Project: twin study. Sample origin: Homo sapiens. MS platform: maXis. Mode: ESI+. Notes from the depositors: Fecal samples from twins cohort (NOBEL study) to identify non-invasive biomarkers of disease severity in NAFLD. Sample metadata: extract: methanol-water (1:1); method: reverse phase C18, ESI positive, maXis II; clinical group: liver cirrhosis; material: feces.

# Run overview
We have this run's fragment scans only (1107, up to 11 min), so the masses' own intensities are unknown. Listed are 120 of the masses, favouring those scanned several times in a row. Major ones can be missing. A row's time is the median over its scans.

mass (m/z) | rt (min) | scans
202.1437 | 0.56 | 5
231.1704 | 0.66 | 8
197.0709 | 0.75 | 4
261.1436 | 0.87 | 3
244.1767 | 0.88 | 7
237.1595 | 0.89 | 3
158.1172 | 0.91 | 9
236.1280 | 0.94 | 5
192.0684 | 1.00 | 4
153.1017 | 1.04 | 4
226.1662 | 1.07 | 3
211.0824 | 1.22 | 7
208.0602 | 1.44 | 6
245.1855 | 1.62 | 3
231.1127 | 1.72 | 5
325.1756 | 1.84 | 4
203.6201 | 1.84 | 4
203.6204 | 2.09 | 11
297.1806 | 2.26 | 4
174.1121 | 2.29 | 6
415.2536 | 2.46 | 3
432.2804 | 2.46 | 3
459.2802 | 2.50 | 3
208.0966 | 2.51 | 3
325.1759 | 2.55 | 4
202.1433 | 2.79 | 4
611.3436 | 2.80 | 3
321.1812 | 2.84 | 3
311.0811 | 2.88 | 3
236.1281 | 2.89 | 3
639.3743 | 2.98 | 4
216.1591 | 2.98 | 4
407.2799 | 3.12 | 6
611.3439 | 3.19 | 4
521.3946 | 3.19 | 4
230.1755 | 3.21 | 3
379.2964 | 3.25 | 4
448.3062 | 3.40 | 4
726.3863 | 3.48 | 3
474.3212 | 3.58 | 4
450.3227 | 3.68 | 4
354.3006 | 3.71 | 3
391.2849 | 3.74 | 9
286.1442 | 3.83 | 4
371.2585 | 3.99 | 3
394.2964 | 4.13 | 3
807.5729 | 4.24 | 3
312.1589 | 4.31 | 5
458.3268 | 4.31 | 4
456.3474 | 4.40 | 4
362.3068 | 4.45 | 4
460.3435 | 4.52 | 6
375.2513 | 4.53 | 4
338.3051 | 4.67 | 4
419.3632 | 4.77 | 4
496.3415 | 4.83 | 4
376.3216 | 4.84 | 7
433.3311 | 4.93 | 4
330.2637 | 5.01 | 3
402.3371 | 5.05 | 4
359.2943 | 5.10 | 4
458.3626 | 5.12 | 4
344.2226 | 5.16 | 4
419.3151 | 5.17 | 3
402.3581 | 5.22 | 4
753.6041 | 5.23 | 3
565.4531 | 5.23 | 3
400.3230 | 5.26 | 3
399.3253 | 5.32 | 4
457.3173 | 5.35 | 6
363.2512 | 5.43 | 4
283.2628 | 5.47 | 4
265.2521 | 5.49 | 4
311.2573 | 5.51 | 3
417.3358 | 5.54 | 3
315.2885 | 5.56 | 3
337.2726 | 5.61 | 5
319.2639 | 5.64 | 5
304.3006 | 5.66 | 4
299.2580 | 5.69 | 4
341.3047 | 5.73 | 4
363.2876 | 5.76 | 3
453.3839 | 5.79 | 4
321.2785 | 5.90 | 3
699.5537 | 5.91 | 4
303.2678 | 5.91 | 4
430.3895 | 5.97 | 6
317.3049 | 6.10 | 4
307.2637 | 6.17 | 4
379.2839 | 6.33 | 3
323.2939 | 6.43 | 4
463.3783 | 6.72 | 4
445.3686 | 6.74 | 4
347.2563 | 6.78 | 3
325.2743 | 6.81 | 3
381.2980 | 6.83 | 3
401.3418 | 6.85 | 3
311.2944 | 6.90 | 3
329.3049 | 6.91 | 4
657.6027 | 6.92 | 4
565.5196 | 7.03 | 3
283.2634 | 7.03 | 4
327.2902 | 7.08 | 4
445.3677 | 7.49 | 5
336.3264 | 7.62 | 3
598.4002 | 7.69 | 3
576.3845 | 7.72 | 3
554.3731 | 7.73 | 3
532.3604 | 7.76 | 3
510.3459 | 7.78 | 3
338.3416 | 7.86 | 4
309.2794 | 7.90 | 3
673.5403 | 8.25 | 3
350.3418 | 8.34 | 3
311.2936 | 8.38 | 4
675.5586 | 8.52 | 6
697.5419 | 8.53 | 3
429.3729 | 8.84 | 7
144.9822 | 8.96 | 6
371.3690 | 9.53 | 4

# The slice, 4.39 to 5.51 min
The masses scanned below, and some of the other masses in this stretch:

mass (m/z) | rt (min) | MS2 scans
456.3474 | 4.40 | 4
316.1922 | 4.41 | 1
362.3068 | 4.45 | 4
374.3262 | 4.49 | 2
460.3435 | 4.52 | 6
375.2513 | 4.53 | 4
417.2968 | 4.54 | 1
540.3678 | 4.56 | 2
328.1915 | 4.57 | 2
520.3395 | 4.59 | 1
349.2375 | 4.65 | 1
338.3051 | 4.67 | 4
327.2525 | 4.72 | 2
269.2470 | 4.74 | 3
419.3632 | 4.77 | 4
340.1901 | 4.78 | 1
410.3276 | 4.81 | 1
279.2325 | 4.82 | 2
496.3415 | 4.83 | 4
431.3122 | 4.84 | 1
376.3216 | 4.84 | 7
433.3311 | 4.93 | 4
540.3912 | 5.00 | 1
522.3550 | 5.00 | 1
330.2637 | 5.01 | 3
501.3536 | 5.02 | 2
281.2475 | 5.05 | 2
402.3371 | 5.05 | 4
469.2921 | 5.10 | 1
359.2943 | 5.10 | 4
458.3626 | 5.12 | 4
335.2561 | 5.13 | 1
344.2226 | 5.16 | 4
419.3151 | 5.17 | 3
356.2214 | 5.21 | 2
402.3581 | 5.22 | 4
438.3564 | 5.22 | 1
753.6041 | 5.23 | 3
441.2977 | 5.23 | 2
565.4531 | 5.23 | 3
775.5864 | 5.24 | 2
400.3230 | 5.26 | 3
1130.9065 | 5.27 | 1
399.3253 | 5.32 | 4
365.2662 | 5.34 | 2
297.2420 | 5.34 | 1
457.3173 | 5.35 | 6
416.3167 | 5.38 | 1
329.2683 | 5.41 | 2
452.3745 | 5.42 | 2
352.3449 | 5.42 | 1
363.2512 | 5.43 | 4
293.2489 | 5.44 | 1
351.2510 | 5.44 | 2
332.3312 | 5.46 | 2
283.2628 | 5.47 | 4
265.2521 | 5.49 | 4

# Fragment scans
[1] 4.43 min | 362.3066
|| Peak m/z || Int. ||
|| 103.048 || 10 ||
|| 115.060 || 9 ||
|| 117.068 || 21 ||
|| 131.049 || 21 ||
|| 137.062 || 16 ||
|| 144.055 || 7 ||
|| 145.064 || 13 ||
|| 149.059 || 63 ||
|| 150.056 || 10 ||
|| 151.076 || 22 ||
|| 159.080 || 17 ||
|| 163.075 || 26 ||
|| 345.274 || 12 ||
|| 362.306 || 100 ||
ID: The ion is C23H40NO2+. Estimated probability 0.95.
Fragment ions: m/z 362.306 C23H40NO2+ precursor | m/z 163.075 C10H11O2+ loss of C13H29N | m/z 159.080 C11H11O+ | m/z 149.059 C9H9O2+ | m/z 145.064 C10H9O+ | m/z 131.049 C9H7O+

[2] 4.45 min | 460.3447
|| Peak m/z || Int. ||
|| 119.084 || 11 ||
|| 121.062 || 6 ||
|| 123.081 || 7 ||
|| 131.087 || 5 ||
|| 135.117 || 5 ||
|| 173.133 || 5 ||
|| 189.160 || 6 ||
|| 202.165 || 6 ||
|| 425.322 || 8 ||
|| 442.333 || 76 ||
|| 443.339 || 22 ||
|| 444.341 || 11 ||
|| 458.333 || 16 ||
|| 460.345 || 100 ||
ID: Best ion formula, uncertain: C25H50NO4S+. Estimated probability 0.55.
Fragment ions: m/z 460.345 C25H50NO4S+ precursor | m/z 442.333 C25H48NO3S+ loss of H2O | m/z 135.117 C10H15+ | m/z 119.084 C9H11+

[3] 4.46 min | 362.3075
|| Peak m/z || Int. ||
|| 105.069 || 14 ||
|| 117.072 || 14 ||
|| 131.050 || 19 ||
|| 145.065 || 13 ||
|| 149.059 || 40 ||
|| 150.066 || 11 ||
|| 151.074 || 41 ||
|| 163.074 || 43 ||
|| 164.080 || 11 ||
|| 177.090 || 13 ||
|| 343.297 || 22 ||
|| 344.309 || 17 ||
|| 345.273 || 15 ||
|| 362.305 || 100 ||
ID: The ion is C23H40NO2+. This scan alone may not settle the call.

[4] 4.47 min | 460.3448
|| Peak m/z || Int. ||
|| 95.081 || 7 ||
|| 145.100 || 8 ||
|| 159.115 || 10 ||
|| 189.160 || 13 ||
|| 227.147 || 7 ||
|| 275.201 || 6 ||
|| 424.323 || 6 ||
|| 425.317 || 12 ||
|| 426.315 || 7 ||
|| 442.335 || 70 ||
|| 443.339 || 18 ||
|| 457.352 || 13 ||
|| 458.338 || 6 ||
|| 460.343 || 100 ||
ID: Best ion formula, uncertain: C25H50NO4S+. Estimated probability 0.55.
Fragment ions: m/z 442.335 C25H48NO3S+ loss of H2O | m/z 424.323 C25H46NO2S+ loss of 2 H2O | m/z 159.115 C12H15+ | m/z 145.100 C11H13+

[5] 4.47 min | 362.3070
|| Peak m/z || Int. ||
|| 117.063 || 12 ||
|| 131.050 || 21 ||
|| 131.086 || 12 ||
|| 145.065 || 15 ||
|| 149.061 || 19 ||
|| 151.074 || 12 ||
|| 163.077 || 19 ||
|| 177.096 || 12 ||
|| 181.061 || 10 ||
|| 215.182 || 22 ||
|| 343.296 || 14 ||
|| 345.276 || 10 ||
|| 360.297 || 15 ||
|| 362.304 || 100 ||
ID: The ion is C23H40NO2+. This scan alone may not settle the call.

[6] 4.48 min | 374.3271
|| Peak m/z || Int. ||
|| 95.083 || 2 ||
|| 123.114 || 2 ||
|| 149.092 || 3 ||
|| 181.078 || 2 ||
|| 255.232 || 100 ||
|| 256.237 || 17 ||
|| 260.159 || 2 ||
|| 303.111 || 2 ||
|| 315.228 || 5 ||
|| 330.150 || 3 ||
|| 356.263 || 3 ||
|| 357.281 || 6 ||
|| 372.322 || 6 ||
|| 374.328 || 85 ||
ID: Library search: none. Tentative formulas, best first: C21H44NO4+ 0.30.

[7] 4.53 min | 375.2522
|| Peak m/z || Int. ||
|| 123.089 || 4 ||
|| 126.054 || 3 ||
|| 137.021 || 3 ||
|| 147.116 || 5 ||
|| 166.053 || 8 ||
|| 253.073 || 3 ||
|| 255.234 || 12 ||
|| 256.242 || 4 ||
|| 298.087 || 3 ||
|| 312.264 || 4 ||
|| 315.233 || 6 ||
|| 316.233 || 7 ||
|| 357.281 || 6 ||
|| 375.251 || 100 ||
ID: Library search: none. Formula: undetermined. Low-mass fragments fit 147.116 C11H15+.

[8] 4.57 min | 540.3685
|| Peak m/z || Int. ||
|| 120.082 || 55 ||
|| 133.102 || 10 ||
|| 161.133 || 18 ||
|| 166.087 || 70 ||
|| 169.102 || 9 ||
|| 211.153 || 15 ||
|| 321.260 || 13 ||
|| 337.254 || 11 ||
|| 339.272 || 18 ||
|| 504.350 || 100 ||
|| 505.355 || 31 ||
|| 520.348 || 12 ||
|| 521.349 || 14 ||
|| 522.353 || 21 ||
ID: The ion is C33H50NO5+. This scan alone may not settle the call.

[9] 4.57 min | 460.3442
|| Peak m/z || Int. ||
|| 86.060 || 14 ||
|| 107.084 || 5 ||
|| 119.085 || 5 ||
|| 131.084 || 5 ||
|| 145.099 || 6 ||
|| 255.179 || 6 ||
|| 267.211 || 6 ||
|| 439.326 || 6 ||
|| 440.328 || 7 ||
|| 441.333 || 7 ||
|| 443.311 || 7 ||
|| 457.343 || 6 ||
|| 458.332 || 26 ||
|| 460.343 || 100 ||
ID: Best ion formula, uncertain: C28H46NO4+. This scan alone may not settle the call.

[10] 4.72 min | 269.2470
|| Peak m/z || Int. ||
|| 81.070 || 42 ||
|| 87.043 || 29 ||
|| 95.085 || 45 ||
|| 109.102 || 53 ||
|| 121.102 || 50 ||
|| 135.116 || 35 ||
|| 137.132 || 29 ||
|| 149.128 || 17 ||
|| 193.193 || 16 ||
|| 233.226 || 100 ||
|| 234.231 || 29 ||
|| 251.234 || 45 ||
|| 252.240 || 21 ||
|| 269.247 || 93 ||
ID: The ion is C17H33O2+. Estimated probability 0.99.
Fragment ions: m/z 269.247 C17H33O2+ precursor | m/z 251.234 C17H31O+ loss of H2O | m/z 233.226 C17H29+ loss of 2 H2O | m/z 193.193 C14H25+ loss of C3H8O2 | m/z 137.132 C10H17+ loss of C7H16O2 | m/z 135.116 C10H15+ | m/z 121.102 C9H13+ | m/z 95.085 C7H11+ loss of C10H22O2 | m/z 81.070 C6H9+ loss of C11H24O2

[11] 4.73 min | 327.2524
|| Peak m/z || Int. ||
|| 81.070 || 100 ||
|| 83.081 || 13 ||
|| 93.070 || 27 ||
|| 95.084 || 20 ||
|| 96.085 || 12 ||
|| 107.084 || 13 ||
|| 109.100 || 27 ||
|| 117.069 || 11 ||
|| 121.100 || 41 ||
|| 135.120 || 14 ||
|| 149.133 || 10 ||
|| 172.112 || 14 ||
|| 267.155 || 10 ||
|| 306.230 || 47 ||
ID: The ion is C19H35O4+. Estimated probability 0.98.
Fragment ions: m/z 121.100 C9H13+ | m/z 117.069 C9H9+ | m/z 109.100 C8H13+ | m/z 107.084 C8H11+ | m/z 95.084 C7H11+ | m/z 93.070 C7H9+ | m/z 81.070 C6H9+
Candidates for C19H34O4 [M+H]+, with the chance of each: 0.07 Avocadyne 2-acetate, C#CCCCCCCCCCCCC(O)CC(CO)OC(C)=O | 0.05 Avocadyne Acetate, C#CCCCCCCCCCCCC(O)CC(O)COC(C)=O | 0.03 1,2-dihydroxyheptadec-16-yn-4-yl acetate, C#CCCCCCCCCCCCC(CC(O)CO)OC(C)=O | 0.85 other

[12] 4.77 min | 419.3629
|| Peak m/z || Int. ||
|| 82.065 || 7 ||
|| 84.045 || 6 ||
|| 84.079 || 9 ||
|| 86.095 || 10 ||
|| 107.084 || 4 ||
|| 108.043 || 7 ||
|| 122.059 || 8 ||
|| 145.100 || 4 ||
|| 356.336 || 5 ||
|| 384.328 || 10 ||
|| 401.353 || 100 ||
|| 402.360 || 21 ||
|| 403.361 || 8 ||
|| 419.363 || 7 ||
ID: The ion is C26H47N2O2+. Estimated probability 0.99.
Fragment ions: m/z 419.363 C26H47N2O2+ precursor | m/z 402.360 C26H46N2O+• | m/z 401.353 C26H45N2O+ loss of H2O | m/z 145.100 C11H13+ | m/z 122.059 C7H8NO+ | m/z 108.043 C6H6NO+ | m/z 82.065 C5H8N+

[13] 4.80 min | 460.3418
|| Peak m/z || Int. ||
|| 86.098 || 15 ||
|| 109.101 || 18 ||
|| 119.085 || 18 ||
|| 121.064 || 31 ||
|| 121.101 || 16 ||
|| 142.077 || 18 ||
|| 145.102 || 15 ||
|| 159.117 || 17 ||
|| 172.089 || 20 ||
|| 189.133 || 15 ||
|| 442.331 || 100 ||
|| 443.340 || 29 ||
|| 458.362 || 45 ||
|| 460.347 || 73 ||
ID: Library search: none. Formula: undetermined. Low-mass fragments fit 121.101 C9H13+, 119.085 C9H11+, 109.101 C8H13+.

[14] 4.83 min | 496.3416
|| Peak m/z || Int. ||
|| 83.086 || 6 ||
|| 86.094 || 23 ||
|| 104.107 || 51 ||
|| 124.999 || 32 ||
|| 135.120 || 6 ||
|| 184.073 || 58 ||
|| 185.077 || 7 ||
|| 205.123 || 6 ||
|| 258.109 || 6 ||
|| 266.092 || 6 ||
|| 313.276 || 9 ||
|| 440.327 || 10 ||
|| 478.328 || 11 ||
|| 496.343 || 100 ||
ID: Lipid: LPC 16:0 (C24H50NO7P, [M+H]+).
Fragment ions: m/z 496.343 C24H51NO7P+ precursor | m/z 478.328 C24H49NO6P+ loss of H2O | m/z 313.276 C22H35N+• | m/z 258.109 C8H21NO6P+ | m/z 184.073 C5H15NO4P+ | m/z 124.999 C2H6O4P+ | m/z 104.107 C5H14NO+ | m/z 83.086 C6H11+

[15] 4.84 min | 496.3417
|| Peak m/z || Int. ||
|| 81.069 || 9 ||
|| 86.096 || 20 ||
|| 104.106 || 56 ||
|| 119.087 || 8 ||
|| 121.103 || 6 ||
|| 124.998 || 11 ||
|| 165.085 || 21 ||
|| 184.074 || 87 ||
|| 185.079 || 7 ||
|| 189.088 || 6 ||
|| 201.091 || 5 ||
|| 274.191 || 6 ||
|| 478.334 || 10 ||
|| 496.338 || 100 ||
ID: [M+H]+ of LPC 16:0, C24H50NO7P (rule-based lipid annotation).
Fragment ions: m/z 496.338 C24H51NO7P+ precursor | m/z 104.106 C5H14NO+ | m/z 86.096 C5H12N+ | m/z 81.069 C6H9+

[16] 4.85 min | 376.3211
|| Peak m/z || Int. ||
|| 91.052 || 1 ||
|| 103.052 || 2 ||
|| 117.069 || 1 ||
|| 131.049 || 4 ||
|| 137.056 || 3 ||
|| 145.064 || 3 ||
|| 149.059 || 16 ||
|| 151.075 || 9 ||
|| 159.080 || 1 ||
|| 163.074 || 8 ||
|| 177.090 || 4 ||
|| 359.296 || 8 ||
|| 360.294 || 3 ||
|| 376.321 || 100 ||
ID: The ion is C24H42NO2+. Estimated probability 1.00.
Fragment ions: m/z 376.321 C24H42NO2+ precursor | m/z 177.090 C11H13O2+ loss of C13H29N | m/z 163.074 C10H11O2+ | m/z 159.080 C11H11O+ | m/z 151.075 C9H11O2+ | m/z 149.059 C9H9O2+ | m/z 145.064 C10H9O+ | m/z 131.049 C9H7O+ | m/z 117.069 C9H9+

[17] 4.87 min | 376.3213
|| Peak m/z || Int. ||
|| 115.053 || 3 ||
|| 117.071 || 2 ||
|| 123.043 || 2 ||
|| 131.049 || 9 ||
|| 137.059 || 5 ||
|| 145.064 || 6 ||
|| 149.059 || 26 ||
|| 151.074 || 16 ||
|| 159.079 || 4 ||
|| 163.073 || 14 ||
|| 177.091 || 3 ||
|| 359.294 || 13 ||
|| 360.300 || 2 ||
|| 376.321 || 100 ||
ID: The ion is C24H42NO2+. Estimated probability 1.00. Likely class: Carboxylic acids and derivatives.
Fragment ions: m/z 376.321 C24H42NO2+ precursor | m/z 359.294 C24H39O2+ loss of NH3 | m/z 177.091 C11H13O2+ loss of C13H29N | m/z 159.079 C11H11O+ | m/z 151.074 C9H11O2+ | m/z 149.059 C9H9O2+ | m/z 145.064 C10H9O+ | m/z 137.059 C8H9O2+ | m/z 131.049 C9H7O+ | m/z 123.043 C7H7O2+ | m/z 115.053 C9H7+

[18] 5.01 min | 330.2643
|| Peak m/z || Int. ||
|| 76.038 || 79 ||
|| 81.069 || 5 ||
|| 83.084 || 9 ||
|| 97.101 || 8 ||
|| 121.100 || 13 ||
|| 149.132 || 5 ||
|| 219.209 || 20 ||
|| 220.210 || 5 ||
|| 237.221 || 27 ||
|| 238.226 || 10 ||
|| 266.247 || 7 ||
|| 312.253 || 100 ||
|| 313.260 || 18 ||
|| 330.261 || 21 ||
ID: 3-hydroxyhexadecanoyl glycine, C18H35NO4, [M+H]+, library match (level 2). SMILES C(CCCCCCCCCCCC)C(O)CC(=O)NCC(=O)O The spectrum does not place double bonds or branches.
Fragment ions: m/z 330.261 C18H36NO4+ precursor | m/z 312.253 C18H34NO3+ loss of H2O | m/z 266.247 C17H32NO+ loss of CH2O2 + H2O | m/z 237.221 C16H29O+ loss of C2H7NO3 | m/z 219.209 C16H27+ | m/z 149.132 C11H17+ | m/z 121.100 C9H13+ | m/z 97.101 C7H13+ | m/z 81.069 C6H9+ | m/z 76.038 C2H6NO2+

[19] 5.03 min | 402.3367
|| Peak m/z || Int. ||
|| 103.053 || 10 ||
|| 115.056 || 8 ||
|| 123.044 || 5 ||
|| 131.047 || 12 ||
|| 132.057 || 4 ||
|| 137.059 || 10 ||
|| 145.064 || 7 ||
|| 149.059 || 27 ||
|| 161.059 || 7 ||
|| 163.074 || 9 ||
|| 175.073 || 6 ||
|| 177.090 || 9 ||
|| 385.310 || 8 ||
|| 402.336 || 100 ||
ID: The ion is C26H44NO2+. Estimated probability 0.99.
Fragment ions: m/z 402.336 C26H44NO2+ precursor | m/z 385.310 C26H41O2+ loss of NH3 | m/z 177.090 C11H13O2+ | m/z 163.074 C10H11O2+ | m/z 161.059 C10H9O2+ | m/z 149.059 C9H9O2+ | m/z 145.064 C10H9O+ | m/z 137.059 C8H9O2+ | m/z 132.057 C9H8O+• | m/z 123.044 C7H7O2+ | m/z 103.053 C8H7+

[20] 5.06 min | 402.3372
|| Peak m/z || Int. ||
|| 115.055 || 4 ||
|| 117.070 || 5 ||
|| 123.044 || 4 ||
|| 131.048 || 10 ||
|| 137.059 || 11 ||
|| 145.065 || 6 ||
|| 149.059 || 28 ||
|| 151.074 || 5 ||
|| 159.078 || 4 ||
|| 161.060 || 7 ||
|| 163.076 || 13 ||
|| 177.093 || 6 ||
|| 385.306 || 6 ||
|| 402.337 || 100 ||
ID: The ion is C26H44NO2+. Estimated probability 0.99.
Fragment ions: m/z 402.337 C26H44NO2+ precursor | m/z 161.060 C10H9O2+ | m/z 151.074 C9H11O2+ | m/z 149.059 C9H9O2+ | m/z 137.059 C8H9O2+ | m/z 131.048 C9H7O+ | m/z 123.044 C7H7O2+ | m/z 117.070 C9H9+ | m/z 115.055 C9H7+

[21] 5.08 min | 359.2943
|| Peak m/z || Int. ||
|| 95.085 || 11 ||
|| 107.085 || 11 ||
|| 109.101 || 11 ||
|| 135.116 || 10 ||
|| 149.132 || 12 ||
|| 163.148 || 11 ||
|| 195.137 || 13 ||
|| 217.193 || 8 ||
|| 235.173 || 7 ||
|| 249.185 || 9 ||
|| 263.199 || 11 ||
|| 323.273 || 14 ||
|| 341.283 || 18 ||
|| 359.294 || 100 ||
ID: The ion is C24H39O2+. Estimated probability 1.00.
Fragment ions: m/z 359.294 C24H39O2+ precursor | m/z 341.283 C24H37O+ loss of H2O | m/z 323.273 C24H35+ loss of 2 H2O | m/z 263.199 C17H27O2+ loss of C7H12 | m/z 249.185 C16H25O2+ loss of C8H14 | m/z 217.193 C16H25+ loss of C8H14O2 | m/z 195.137 C12H19O2+ loss of C12H20 | m/z 163.148 C12H19+ loss of C12H20O2 | m/z 149.132 C11H17+ | m/z 135.116 C10H15+ | m/z 109.101 C8H13+ | m/z 107.085 C8H11+ | m/z 95.085 C7H11+

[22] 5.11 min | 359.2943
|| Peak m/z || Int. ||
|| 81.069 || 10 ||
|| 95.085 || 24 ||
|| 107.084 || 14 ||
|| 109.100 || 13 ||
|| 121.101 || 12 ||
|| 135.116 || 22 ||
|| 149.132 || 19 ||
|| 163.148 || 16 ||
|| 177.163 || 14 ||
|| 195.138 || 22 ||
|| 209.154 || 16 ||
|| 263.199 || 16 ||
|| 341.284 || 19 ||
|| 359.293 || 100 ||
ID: The ion is C24H39O2+. Estimated probability 1.00.
Fragment ions: m/z 359.293 C24H39O2+ precursor | m/z 341.284 C24H37O+ loss of H2O | m/z 263.199 C17H27O2+ loss of C7H12 | m/z 209.154 C13H21O2+ loss of C11H18 | m/z 195.138 C12H19O2+ loss of C12H20 | m/z 177.163 C13H21+ loss of C11H18O2 | m/z 163.148 C12H19+ loss of C12H20O2 | m/z 149.132 C11H17+ | m/z 135.116 C10H15+ | m/z 121.101 C9H13+ | m/z 109.100 C8H13+ | m/z 95.085 C7H11+ | m/z 81.069 C6H9+

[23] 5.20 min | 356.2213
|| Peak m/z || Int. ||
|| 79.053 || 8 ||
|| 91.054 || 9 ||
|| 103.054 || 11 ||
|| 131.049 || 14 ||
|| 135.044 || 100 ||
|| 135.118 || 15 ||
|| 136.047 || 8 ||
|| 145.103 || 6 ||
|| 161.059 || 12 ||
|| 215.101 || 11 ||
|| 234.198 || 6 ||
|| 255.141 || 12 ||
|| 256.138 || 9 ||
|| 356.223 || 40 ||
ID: The ion is C22H30NO3+. Estimated probability 0.98.
Fragment ions: m/z 356.223 C22H30NO3+ precursor | m/z 161.059 C10H9O2+ loss of C12H21NO | m/z 135.044 C8H7O2+ | m/z 131.049 C9H7O+ | m/z 103.054 C8H7+ | m/z 91.054 C7H7+

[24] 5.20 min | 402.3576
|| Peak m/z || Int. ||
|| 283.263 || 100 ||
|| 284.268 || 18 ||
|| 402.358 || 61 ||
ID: The ion is C23H48NO4+. Estimated probability 0.98.
Fragment ions: m/z 402.358 C23H48NO4+ precursor | m/z 283.263 C18H35O2+ loss of C5H13NO2

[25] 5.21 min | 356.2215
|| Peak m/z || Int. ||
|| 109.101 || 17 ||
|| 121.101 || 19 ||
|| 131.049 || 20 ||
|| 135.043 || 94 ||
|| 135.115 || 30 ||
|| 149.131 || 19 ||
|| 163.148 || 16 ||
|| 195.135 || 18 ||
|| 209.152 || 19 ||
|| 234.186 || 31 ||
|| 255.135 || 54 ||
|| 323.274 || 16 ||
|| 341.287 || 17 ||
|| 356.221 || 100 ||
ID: The ion is C22H30NO3+. Estimated probability 0.90. Likely class: Benzodioxoles.
Fragment ions: m/z 356.221 C22H30NO3+ precursor | m/z 209.152 C13H21O2+ loss of C9H9NO | m/z 163.148 C12H19+ loss of C10H11NO3 | m/z 149.131 C11H17+ | m/z 135.043 C8H7O2+ | m/z 131.049 C9H7O+ | m/z 121.101 C9H13+ | m/z 109.101 C8H13+

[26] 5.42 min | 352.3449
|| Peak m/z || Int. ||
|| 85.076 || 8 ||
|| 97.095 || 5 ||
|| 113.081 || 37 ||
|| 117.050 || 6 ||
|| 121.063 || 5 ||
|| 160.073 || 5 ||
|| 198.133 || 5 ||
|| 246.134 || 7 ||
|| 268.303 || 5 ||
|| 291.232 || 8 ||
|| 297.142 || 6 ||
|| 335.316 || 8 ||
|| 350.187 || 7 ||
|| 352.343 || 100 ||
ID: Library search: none. Formula: undetermined. Precursor loses NH3 to 335.316. Low-mass fragments fit 85.076 C4H9N2+.

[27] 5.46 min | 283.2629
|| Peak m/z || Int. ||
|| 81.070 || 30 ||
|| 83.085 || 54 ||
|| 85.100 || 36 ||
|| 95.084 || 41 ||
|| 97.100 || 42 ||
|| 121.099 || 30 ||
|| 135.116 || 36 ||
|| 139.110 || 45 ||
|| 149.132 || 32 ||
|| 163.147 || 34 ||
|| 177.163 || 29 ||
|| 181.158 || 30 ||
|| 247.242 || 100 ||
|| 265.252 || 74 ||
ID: The ion is C18H35O2+. Estimated probability 1.00.
Fragment ions: m/z 265.252 C18H33O+ loss of H2O | m/z 247.242 C18H31+ loss of 2 H2O | m/z 181.158 C12H21O+ loss of C6H14O | m/z 149.132 C11H17+ | m/z 139.110 C9H15O+ loss of C9H20O | m/z 135.116 C10H15+ | m/z 97.100 C7H13+ loss of C11H22O2 | m/z 95.084 C7H11+ loss of C11H24O2 | m/z 85.100 C6H13+ loss of C12H22O2 | m/z 83.085 C6H11+ | m/z 81.070 C6H9+

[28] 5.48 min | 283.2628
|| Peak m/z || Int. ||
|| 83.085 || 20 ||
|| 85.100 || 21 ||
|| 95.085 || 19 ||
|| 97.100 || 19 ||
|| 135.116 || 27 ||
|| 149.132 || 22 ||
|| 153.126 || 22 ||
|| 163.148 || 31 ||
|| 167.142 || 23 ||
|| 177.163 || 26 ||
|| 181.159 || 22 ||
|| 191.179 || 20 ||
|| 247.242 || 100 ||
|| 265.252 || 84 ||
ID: The ion is C18H35O2+. Estimated probability 1.00.
Fragment ions: m/z 265.252 C18H33O+ loss of H2O | m/z 247.242 C18H31+ loss of 2 H2O | m/z 167.142 C11H19O+ loss of C7H16O | m/z 153.126 C10H17O+ loss of C8H18O | m/z 149.132 C11H17+ | m/z 135.116 C10H15+ | m/z 97.100 C7H13+ loss of C11H22O2 | m/z 95.085 C7H11+ loss of C11H24O2 | m/z 85.100 C6H13+ loss of C12H22O2 | m/z 83.085 C6H11+

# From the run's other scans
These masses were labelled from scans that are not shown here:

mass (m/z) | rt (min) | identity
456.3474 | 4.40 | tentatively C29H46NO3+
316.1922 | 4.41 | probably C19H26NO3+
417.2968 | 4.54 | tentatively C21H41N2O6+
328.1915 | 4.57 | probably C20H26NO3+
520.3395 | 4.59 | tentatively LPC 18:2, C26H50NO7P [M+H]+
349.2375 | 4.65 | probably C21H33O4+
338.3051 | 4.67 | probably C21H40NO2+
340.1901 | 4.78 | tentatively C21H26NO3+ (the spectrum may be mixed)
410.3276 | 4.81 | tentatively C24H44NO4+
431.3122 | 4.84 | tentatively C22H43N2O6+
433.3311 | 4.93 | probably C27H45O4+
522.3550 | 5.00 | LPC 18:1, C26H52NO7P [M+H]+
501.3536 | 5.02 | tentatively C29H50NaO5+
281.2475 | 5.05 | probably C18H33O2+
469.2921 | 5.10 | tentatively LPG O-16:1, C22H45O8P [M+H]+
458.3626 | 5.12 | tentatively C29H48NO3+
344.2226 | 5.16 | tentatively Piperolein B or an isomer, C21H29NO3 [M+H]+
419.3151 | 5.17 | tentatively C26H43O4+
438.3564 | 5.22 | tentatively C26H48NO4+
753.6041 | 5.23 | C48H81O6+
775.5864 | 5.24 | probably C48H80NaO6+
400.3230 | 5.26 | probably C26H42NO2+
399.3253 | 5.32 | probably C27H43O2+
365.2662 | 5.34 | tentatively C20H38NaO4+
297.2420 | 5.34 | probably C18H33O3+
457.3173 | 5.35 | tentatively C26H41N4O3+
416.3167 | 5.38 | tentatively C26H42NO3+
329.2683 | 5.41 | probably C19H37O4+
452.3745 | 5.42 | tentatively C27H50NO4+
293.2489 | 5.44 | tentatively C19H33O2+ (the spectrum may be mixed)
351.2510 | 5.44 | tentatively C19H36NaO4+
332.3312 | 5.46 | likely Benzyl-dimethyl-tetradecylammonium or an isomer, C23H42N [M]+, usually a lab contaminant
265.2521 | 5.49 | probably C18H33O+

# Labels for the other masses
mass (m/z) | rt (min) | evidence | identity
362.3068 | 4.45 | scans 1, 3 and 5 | C23H40NO2+
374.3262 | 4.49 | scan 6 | unlabelled
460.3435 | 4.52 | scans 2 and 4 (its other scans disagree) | tentatively C25H50NO4S+
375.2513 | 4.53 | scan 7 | unlabelled
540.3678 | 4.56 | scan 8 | probably C33H50NO5+
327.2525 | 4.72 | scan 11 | C19H35O4+
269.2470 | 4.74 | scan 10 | C17H33O2+
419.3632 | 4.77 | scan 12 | C26H47N2O2+
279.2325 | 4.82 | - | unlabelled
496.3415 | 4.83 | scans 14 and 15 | LPC 16:0, C24H50NO7P [M+H]+
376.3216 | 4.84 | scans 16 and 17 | C24H42NO2+
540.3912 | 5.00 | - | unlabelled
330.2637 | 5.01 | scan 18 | putatively 3-hydroxyhexadecanoyl glycine or an isomer, C18H35NO4 [M+H]+
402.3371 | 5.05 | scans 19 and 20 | C26H44NO2+
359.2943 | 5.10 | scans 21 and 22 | C24H39O2+
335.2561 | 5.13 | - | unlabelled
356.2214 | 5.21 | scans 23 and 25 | C22H30NO3+
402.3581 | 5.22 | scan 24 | C23H48NO4+
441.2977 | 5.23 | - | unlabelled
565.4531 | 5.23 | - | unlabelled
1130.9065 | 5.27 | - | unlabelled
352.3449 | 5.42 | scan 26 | unlabelled
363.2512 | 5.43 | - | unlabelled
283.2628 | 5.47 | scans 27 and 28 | C18H35O2+